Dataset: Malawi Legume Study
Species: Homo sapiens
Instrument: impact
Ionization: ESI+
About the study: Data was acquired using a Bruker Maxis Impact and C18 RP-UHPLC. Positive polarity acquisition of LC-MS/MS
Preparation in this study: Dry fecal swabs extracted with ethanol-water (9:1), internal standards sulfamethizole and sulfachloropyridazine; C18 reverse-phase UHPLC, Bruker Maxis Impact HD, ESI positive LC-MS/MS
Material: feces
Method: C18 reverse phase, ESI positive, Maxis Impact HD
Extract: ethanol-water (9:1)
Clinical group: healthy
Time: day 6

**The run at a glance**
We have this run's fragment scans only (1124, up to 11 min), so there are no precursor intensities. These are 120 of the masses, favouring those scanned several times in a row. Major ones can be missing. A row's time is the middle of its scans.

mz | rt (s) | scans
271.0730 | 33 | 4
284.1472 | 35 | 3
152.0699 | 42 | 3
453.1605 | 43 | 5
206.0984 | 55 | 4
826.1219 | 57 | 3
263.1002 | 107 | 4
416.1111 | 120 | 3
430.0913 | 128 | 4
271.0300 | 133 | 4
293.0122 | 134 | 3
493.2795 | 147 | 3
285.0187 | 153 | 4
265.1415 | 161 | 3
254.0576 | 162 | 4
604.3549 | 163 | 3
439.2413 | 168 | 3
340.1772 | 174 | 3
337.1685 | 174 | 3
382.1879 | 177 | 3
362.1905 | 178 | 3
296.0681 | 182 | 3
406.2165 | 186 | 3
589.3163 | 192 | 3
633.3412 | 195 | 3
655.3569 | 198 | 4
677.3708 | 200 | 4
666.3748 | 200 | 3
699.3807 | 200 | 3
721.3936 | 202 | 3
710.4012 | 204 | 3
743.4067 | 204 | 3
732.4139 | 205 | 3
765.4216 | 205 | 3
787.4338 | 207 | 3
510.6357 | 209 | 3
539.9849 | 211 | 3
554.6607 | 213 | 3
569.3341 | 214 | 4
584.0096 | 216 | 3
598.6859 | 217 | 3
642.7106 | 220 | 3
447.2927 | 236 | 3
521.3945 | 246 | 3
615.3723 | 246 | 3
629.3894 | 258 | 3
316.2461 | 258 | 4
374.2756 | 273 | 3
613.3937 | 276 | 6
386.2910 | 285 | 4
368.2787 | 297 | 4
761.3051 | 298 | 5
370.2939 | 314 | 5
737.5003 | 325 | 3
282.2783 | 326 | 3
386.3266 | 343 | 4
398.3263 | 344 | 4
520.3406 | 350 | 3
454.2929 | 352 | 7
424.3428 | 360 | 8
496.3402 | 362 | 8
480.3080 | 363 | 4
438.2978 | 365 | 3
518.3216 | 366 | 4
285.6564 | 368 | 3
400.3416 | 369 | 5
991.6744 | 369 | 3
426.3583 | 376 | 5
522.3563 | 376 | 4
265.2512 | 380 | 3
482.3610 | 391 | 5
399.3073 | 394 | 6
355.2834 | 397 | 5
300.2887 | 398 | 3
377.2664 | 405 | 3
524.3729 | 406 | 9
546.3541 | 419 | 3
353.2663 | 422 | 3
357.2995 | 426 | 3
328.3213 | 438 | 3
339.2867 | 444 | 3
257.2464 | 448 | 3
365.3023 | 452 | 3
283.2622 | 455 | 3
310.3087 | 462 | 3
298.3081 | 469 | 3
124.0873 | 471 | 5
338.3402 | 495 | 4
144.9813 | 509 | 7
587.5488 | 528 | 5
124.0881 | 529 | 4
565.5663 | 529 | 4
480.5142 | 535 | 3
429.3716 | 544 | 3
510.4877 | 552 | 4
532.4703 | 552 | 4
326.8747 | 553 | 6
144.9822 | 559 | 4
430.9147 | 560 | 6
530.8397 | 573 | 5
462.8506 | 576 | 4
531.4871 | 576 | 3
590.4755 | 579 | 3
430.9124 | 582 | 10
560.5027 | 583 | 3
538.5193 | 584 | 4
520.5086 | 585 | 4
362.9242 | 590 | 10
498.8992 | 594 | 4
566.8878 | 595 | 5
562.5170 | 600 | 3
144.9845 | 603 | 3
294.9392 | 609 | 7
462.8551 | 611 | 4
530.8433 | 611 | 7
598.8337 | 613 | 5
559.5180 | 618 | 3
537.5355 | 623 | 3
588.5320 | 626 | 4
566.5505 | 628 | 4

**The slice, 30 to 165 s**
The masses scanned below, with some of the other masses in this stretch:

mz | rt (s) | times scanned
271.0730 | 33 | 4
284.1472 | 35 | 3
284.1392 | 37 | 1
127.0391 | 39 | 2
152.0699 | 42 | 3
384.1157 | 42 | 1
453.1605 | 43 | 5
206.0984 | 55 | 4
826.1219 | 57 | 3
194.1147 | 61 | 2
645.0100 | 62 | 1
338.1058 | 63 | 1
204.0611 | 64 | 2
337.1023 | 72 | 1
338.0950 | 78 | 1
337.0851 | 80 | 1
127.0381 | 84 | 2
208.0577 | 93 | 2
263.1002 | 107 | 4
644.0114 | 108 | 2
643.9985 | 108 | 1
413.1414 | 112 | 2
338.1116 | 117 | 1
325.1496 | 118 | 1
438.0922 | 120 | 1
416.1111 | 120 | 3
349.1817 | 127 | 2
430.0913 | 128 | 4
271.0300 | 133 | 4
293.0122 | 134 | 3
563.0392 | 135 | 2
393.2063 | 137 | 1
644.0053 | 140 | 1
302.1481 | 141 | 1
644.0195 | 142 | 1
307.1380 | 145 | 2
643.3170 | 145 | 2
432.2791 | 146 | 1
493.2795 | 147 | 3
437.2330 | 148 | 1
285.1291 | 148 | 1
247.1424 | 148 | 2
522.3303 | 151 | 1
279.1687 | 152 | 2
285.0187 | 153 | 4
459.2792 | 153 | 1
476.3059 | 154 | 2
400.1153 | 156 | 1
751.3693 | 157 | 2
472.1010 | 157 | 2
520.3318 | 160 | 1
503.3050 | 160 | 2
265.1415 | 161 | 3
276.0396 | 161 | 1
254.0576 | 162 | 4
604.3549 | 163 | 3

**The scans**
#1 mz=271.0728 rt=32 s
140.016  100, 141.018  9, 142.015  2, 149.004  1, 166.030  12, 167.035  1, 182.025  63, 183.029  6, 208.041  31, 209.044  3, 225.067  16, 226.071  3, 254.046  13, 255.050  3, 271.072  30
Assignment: Likely 3-(Cystein-S-yl)paracetamol, CC(=O)Nc1ccc(O)c(SCC(N)C(=O)O)c1 (C11H14N2O4S, [M+H]+). Confidence 0.76. Likely class: Carboxylic acids and derivatives.
Assigned peaks:
  140.016 = C6H6NOS+
  182.025 = C8H8NO2S+ (loss of C3H7NO2)
  208.041 = C10H10NO2S+ (loss of CH5NO2)
  225.067 = C10H13N2O2S+ (loss of CH2O2)
  254.046 = C11H12NO4S+ (loss of NH3)
  271.072 = precursor
Structure candidates for C11H14N2O4S [M+H]+, most likely first:
  3-(Cystein-S-yl)paracetamol, CC(=O)Nc1ccc(O)c(SCC(N)C(=O)O)c1 (0.76)
  something else (0.24)

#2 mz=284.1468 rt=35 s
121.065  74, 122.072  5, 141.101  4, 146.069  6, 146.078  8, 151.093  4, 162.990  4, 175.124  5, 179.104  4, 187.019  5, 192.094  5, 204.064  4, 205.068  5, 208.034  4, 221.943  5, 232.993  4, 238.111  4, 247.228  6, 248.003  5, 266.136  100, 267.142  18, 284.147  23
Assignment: Ion C12H23NNaO5+, likely [M+Na]+ of C12H23NO5; structure open. This ion alone may not settle the call. Confidence 0.77.
Assigned peaks:
  121.065 = C8H9O+
  266.136 = C12H21NNaO4+ (loss of H2O)
  284.147 = precursor

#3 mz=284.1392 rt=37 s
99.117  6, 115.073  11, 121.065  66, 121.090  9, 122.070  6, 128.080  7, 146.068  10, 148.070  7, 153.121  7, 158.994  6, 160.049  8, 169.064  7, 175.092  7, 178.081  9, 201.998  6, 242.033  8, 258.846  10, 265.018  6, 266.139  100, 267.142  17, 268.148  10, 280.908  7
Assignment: By mass alone: 121.065 C8H9O+, 99.117 C7H15+. No confident formula. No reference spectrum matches.

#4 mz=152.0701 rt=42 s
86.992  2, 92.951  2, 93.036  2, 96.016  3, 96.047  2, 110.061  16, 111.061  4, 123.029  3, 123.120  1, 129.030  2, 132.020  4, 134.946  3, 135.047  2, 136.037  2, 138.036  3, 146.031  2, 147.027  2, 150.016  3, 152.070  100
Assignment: Ion C8H10NO2+, likely [M+H]+ of C8H9NO2; structure open.

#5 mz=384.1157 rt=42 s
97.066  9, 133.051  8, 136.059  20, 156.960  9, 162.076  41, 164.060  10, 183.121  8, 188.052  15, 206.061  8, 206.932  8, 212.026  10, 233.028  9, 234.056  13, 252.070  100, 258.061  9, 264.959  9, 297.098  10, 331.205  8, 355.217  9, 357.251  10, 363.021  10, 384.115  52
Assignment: Likely S-N6-succinyladenosine, O=C(O)CC(Nc1ncnc2c1ncn2C1OC(CO)C(O)C1O)C(=O)O or a close isomer (C14H17N5O8, [M+H]+). Confidence 0.76.
Assigned peaks:
  133.051 = C6H5N4+
  233.028 = C8H9O8+
  384.115 = precursor
Structure candidates for C14H17N5O8 [M+H]+, most likely first:
  S-N6-succinyladenosine, O=C(O)CC(Nc1ncnc2c1ncn2C1OC(CO)C(O)C1O)C(=O)O (0.48)
  something else (0.52)

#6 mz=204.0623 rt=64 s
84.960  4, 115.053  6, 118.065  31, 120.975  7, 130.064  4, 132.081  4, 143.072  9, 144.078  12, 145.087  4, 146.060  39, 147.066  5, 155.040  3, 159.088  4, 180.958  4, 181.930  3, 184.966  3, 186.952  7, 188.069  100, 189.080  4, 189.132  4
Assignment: Reads as calcium adduct ion (CaC6H16N2OS+). Confidence 0.54.

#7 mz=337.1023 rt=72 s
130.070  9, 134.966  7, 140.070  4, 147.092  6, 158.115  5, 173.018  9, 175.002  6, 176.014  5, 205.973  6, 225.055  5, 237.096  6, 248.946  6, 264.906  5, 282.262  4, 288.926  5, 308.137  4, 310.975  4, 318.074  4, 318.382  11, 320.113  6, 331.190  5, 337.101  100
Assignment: Best ion formula, uncertain: C18H18NaO5+. This ion alone may not settle the call.

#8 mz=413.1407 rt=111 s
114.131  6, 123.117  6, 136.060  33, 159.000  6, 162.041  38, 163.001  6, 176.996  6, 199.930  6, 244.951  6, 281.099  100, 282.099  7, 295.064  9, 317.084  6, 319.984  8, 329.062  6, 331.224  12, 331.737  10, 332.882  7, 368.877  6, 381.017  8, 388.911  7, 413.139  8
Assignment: Tentatively N6-Threonylcarbamoyladenosine, CC(O)C(NC(=O)Nc1ncnc2c1ncn2C1OC(CO)C(O)C1O)C(=O)O (C15H20N6O8, [M+H]+). Confidence 0.67. Likely class: Purine nucleosides.
Assigned peaks:
  123.117 = C9H15+
  162.041 = C6H4N5O+
  281.099 = C10H13N6O4+
  295.064 = C6H11N6O8+
  317.084 = C9H13N6O7+ (loss of C6H8O)
  329.062 = C13H9N6O5+
  413.139 = precursor
Structure candidates for C15H20N6O8 [M+H]+, most likely first:
  N6-Threonylcarbamoyladenosine, CC(O)C(NC(=O)Nc1ncnc2c1ncn2C1OC(CO)C(O)C1O)C(=O)O (0.67)
  CC(O)C(NC(=O)Nc1ncnc2c1ncn2C1(CO)OCC(O)C1O)C(=O)O (0.06)
  CC(O)C(NC(=O)Nc1ncnc2c1ncn2C1(O)COC(CO)C1O)C(=O)O (0.04)
  something else (0.23)

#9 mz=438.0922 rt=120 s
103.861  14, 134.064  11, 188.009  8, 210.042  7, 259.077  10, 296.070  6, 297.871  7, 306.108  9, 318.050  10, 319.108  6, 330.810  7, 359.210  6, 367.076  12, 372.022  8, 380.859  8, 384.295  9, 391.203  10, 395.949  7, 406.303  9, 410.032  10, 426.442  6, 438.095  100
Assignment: The ion is C16H21N3NaO8S+. This ion alone may not settle the call.

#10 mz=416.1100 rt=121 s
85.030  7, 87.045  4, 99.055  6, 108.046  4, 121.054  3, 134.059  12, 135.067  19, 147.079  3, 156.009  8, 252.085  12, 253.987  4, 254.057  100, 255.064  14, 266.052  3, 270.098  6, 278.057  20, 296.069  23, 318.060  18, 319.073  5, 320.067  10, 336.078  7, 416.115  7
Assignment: Tentatively Cc1cc(NS(=O)(=O)c2ccc(NC3OC(CO)C(O)C(O)C3O)cc2)no1 (C16H21N3O8S, [M+H]+). Confidence 0.68. Likely class: Benzene and substituted derivatives.
Assigned peaks:
  87.045 = C4H7O2+
  99.055 = C4H7N2O+
  134.059 = C8H8NO+
  252.085 = C12H14NO5+
  254.057 = C10H12N3O3S+
  296.069 = C12H14N3O4S+
  318.060 = C15H12NO7+
  319.073 = C15H15N2O4S+
  416.115 = precursor
Structure candidates for C16H21N3O8S [M+H]+, most likely first:
  Cc1cc(NS(=O)(=O)c2ccc(NC3OC(CO)C(O)C(O)C3O)cc2)no1 (0.68)
  something else (0.32)

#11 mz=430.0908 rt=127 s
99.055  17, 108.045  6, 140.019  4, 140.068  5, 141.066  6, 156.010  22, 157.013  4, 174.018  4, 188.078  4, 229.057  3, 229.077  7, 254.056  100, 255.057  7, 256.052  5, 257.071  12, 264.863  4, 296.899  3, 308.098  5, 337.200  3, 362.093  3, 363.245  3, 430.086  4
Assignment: Tentatively Cc1cc(N(C2OC(C(=O)O)C(O)C(O)C2O)S(=O)(=O)c2ccc(N)cc2)no1 (C16H19N3O9S, [M+H]+). This scan alone may not settle the call. Confidence 0.67.
Assigned peaks:
  99.055 = C4H7N2O+
  108.045 = C6H6NO+
  141.066 = C6H9N2O2+
  156.010 = C6H6NO2S+
  229.077 = C16H9N2+
  254.056 = C13H8N3O3+
  256.052 = C13H10N3OS+
  430.086 = precursor
Structure candidates for C16H19N3O9S [M+H]+, most likely first:
  Cc1cc(N(C2OC(C(=O)O)C(O)C(O)C2O)S(=O)(=O)c2ccc(N)cc2)no1 (0.67)
  Cc1cc(N(C(=O)C2OC(O)C(O)C(O)C2O)S(=O)(=O)c2ccc(N)cc2)no1 (0.03)
  something else (0.30)

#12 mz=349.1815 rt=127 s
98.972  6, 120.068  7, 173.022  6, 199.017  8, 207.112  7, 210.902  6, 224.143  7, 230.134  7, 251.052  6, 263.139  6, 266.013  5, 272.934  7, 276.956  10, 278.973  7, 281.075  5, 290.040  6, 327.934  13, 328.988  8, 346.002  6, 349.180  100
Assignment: Best ion formula, uncertain: C14H30NaO8+. This ion alone may not settle the call.

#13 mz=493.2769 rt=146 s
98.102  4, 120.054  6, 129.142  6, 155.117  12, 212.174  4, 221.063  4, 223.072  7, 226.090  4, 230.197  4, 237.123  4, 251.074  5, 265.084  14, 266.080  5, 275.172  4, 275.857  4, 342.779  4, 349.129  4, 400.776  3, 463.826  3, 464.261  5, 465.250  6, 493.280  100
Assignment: Best ion formula, uncertain: C28H37N4O4+. This scan alone may not settle the call.

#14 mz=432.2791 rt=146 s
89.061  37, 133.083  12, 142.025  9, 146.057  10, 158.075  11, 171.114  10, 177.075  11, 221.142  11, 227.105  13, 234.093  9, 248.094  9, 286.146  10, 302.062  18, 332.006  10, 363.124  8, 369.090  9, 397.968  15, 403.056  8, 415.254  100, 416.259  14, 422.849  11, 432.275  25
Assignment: Likely Nonaethylene glycol, OCCOCCOCCOCCOCCOCCOCCOCCOCCO (C18H38O10, [M+NH4]+). This scan alone may not settle the call. Confidence 0.72.
Assigned peaks:
  177.075 = C7H13O5+
  227.105 = C15H15O2+
  415.254 = C18H39O10+ (loss of NH3)
  432.275 = precursor
Structure candidates for C18H38O10 [M+NH4]+, most likely first:
  Nonaethylene glycol, OCCOCCOCCOCCOCCOCCOCCOCCOCCO (0.72)
  something else (0.28)

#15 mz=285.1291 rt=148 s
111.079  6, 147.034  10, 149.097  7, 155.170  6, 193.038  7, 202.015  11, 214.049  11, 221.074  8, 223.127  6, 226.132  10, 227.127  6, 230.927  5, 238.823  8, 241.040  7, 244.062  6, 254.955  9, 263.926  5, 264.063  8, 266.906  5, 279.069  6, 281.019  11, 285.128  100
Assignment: Best ion formula, uncertain: C12H22NaO6+. This ion alone may not settle the call.

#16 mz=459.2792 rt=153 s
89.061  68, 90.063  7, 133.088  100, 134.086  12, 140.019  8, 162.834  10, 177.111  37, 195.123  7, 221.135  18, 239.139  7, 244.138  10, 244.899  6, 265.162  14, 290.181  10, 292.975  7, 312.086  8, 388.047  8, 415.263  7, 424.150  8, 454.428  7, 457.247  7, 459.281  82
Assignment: The ion is C20H43O11+.

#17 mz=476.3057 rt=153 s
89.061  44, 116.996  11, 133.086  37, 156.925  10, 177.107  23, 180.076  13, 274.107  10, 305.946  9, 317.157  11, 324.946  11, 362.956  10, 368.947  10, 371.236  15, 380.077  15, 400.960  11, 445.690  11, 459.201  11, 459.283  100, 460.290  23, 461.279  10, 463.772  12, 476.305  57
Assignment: Best ion formula, uncertain: C20H46NO11+.

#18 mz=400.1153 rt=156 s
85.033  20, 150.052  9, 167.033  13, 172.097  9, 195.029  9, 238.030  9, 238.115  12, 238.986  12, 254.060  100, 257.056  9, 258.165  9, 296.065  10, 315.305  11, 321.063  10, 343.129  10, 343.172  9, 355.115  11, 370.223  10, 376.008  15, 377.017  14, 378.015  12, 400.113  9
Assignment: Ion C16H22N3O7S+, likely [M+H]+ of C16H21N3O7S; structure open. This scan alone may not settle the call. Confidence 0.71.
Assigned peaks:
  167.033 = C8H7O4+
  172.097 = C8H14NO3+
  195.029 = C9H7O5+
  238.030 = C14H8NOS+
  254.060 = C10H12N3O3S+
  257.056 = C13H9N2O4+
  296.065 = C15H10N3O4+
  400.113 = precursor
Structure candidates for C16H21N3O7S [M+H]+, most likely first:
  Cc1cc(NS(=O)(=O)c2ccc(NC3OC(CO)CC(O)C3O)cc2)no1 (in silico) (0.08)
  Cc1cc(NS(=O)(=O)c2ccc(NC3OC(CO)C(O)CC3O)cc2)no1 (in silico) (0.06)
  something else (0.86)

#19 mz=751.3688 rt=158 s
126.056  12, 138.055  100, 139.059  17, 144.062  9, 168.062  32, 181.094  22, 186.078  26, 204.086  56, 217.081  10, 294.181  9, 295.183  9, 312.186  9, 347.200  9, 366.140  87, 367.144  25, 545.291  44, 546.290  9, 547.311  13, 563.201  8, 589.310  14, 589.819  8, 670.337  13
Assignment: Neutral losses: C6H10O5 to 589.310. No confident formula. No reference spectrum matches.

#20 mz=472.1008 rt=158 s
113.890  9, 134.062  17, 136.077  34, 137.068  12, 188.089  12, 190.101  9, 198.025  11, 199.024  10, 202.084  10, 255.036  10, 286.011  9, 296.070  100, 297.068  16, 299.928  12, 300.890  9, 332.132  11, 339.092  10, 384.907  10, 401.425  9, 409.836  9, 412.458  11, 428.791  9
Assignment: Ion C18H22N3O10S+, likely [M+H]+ of C18H21N3O10S; structure open. This scan alone may not settle the call. Confidence 0.86.
Assigned peaks:
  134.062 = C5H12NOS+
  190.101 = C7H16N3OS+
  198.025 = C4H8NO8+
  199.024 = C8H7O6+
  202.084 = C12H12NO2+
  286.011 = C9H8N3O6S+
  296.070 = C12H14N3O4S+
  297.068 = C16H13N2O2S+
Structure candidates for C18H21N3O10S [M+H]+, most likely first:
  CC(=O)Nc1ccc(S(=O)(=O)N(c2cc(C)on2)C2OC(C(=O)O)C(O)C(O)C2O)cc1 (in silico) (0.15)
  CC(=O)Nc1ccc(S(=O)(=O)Nc2cc(CC3OC(C(=O)O)C(O)C(O)C3O)on2)cc1 (in silico) (0.03)
  something else (0.82)

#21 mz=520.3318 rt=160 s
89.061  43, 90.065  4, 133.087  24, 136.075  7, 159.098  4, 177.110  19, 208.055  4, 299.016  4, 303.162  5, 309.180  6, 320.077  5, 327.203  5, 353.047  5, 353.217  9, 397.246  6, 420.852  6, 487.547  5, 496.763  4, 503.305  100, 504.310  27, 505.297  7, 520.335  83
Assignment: Tentatively undecaethylene glycol, OCCOCCOCCOCCOCCOCCOCCOCCOCCOCCOCCO (C22H46O12, [M+NH4]+). Confidence 0.70. Likely class: Organooxygen compounds.
Assigned peaks:
  89.061 = C4H9O2+
  133.087 = C6H13O3+
  327.203 = C14H31O8+
  503.305 = C22H47O12+ (loss of NH3)
  520.335 = precursor
Structure candidates for C22H46O12 [M+NH4]+, most likely first:
  undecaethylene glycol, OCCOCCOCCOCCOCCOCCOCCOCCOCCOCCOCCO (0.70)
  something else (0.30)

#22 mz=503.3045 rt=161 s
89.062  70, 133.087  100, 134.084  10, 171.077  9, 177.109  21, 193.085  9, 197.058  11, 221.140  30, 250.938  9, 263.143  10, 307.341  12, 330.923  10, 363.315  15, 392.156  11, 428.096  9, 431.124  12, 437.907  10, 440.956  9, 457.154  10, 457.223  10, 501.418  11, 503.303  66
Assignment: Appears at about the same time as scan 21, and the two masses fit one molecule, C22H46O12, as [M+NH4]+ there and [M+H]+ here. The ion is then C22H47O12+.

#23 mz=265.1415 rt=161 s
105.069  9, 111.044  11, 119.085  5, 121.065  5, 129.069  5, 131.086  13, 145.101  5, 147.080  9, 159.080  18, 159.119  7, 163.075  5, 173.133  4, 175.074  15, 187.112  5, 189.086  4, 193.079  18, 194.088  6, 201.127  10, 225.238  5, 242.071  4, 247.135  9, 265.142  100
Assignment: Best ion formula, uncertain: C15H21O4+. This scan alone may not settle the call. Confidence 0.86.
Assigned peaks:
  105.069 = C8H9+
  111.044 = C6H7O2+
  119.085 = C9H11+
  121.065 = C8H9O+
  129.069 = C10H9+
  131.086 = C10H11+
  145.101 = C11H13+
  147.080 = C10H11O+
  159.080 = C11H11O+
  163.075 = C10H11O2+
  173.133 = C13H17+ (loss of C2H4O4)
  175.074 = C11H11O2+ (loss of C4H10O2)
  187.112 = C13H15O+ (loss of C2H6O3)
  201.127 = C14H17O+ (loss of CH2O2 + H2O)
  265.142 = precursor

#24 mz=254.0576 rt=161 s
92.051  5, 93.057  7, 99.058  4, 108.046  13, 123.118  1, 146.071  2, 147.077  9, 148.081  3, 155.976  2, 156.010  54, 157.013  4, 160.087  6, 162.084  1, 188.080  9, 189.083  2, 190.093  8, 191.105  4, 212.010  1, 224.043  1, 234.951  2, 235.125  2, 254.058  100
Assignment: Ion C10H12N3O3S+, likely [M+H]+ of C10H11N3O3S; structure open. Confidence 0.83. Likely class: Benzene and substituted derivatives. This scan alone may not settle the call.
Assigned peaks:
  156.010 = C6H6NO2S+ (loss of C4H6N2O)
  160.087 = C9H10N3+ (loss of CH2O3S)
  188.080 = C10H10N3O+ (loss of H2O2S)
  254.058 = precursor

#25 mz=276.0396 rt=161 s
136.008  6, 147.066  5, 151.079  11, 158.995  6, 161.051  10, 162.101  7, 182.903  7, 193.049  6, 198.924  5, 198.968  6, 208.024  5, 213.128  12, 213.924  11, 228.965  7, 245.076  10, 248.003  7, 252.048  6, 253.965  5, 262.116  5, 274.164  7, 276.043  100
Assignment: Comes out with scan 24, and together they fit one molecule, C10H11N3O3S, as [M+H]+ there and [M+Na]+ here. That would make the ion C10H11N3NaO3S+.

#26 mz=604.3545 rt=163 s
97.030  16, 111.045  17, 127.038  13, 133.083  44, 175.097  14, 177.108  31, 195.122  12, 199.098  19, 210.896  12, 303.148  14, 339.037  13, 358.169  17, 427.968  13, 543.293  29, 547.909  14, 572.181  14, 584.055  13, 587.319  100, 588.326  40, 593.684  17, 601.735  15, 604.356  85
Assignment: By mass alone: 111.045 C6H7O2+. No confident formula. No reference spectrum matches.

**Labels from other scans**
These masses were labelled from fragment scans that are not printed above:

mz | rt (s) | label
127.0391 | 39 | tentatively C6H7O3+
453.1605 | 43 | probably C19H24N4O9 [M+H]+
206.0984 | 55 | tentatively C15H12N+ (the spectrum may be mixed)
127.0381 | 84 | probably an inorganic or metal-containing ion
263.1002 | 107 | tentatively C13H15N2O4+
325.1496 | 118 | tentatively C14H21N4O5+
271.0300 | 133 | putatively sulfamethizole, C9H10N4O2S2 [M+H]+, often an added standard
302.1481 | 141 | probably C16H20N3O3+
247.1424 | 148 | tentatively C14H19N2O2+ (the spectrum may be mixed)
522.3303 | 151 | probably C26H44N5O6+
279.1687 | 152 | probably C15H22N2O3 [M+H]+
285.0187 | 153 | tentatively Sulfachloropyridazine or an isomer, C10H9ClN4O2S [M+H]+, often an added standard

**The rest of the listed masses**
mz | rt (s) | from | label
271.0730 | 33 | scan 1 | likely 3-(Cystein-S-yl)paracetamol, C11H14N2O4S [M+H]+
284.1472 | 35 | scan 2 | probably C12H23NO5 [M+Na]+
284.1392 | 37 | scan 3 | unassigned
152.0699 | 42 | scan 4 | probably C8H9NO2 [M+H]+
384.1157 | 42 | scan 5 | likely S-N6-succinyladenosine or an isomer, C14H17N5O8 [M+H]+
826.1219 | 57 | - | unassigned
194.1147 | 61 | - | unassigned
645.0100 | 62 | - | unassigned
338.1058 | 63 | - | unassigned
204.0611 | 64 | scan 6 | probably a calcium adduct ion
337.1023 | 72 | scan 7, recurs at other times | tentatively C18H18NaO5+ (perhaps background, or a peak's tail)
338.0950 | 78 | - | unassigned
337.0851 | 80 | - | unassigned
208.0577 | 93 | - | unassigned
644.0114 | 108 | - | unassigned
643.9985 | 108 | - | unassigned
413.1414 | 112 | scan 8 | tentatively N6-Threonylcarbamoyladenosine, C15H20N6O8 [M+H]+
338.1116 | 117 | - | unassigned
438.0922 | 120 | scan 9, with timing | probably [M+Na]+ of the molecule that gives 416.1111 (C16H21N3O8S)
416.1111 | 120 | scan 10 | tentatively Cc1cc(NS(=O)(=O)c2ccc(NC3OC(CO)C(O)C(O)C3O)cc2)no1, C16H21N3O8S [M+H]+
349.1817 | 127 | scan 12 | tentatively C14H30NaO8+
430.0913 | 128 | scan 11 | tentatively Cc1cc(N(C2OC(C(=O)O)C(O)C(O)C2O)S(=O)(=O)c2ccc(N)cc2)no1, C16H19N3O9S [M+H]+
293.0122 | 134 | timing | probably [M+Na]+ of the molecule that gives 271.0300 (putatively sulfamethizole), often an added standard
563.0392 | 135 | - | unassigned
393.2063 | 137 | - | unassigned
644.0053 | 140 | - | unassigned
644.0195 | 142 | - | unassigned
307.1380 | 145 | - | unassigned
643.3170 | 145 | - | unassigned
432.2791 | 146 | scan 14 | likely Nonaethylene glycol, C18H38O10 [M+NH4]+, usually a lab contaminant
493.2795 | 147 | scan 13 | tentatively C28H37N4O4+
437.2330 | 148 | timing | probably [M+Na]+ of the molecule that gives 432.2791 (likely Nonaethylene glycol), usually a lab contaminant
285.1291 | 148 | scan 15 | tentatively C12H22NaO6+
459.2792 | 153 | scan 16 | probably C20H43O11+
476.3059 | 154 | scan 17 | tentatively C20H46NO11+
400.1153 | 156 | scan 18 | probably C16H21N3O7S [M+H]+
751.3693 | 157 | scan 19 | unassigned
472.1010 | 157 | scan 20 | probably C18H21N3O10S [M+H]+
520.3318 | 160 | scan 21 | tentatively undecaethylene glycol, C22H46O12 [M+NH4]+, usually a lab contaminant
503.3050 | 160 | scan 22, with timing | probably [M+H]+ of the molecule that gives 520.3318 (tentatively undecaethylene glycol), usually a lab contaminant
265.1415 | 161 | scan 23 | tentatively C15H21O4+
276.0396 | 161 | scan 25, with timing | probably [M+Na]+ of the molecule that gives 254.0576 (C10H11N3O3S)
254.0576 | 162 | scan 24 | probably C10H11N3O3S [M+H]+
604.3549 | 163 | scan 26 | unassigned

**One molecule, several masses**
- At 120 s, 2 masses probably come from one molecule, tentatively Cc1cc(NS(=O)(=O)c2ccc(NC3OC(CO)C(O)C(O)C3O)cc2)no1 (C16H21N3O8S): 416.1111 [M+H]+ and 438.0922 [M+Na]+.
- At 133 s, 2 masses probably come from one molecule, putatively sulfamethizole (C9H10N4O2S2), often an added standard: 271.0300 [M+H]+ and 293.0122 [M+Na]+.
- At 146 s, 2 masses probably come from one molecule, likely Nonaethylene glycol (C18H38O10), usually a lab contaminant: 432.2791 [M+NH4]+ and 437.2330 [M+Na]+.
- At 160 s, 2 masses probably come from one molecule, tentatively undecaethylene glycol (C22H46O12), usually a lab contaminant: 520.3318 [M+NH4]+ and 503.3050 [M+H]+.
- At 162 s, 2 masses probably come from one molecule, C10H11N3O3S: 254.0576 [M+H]+ and 276.0396 [M+Na]+.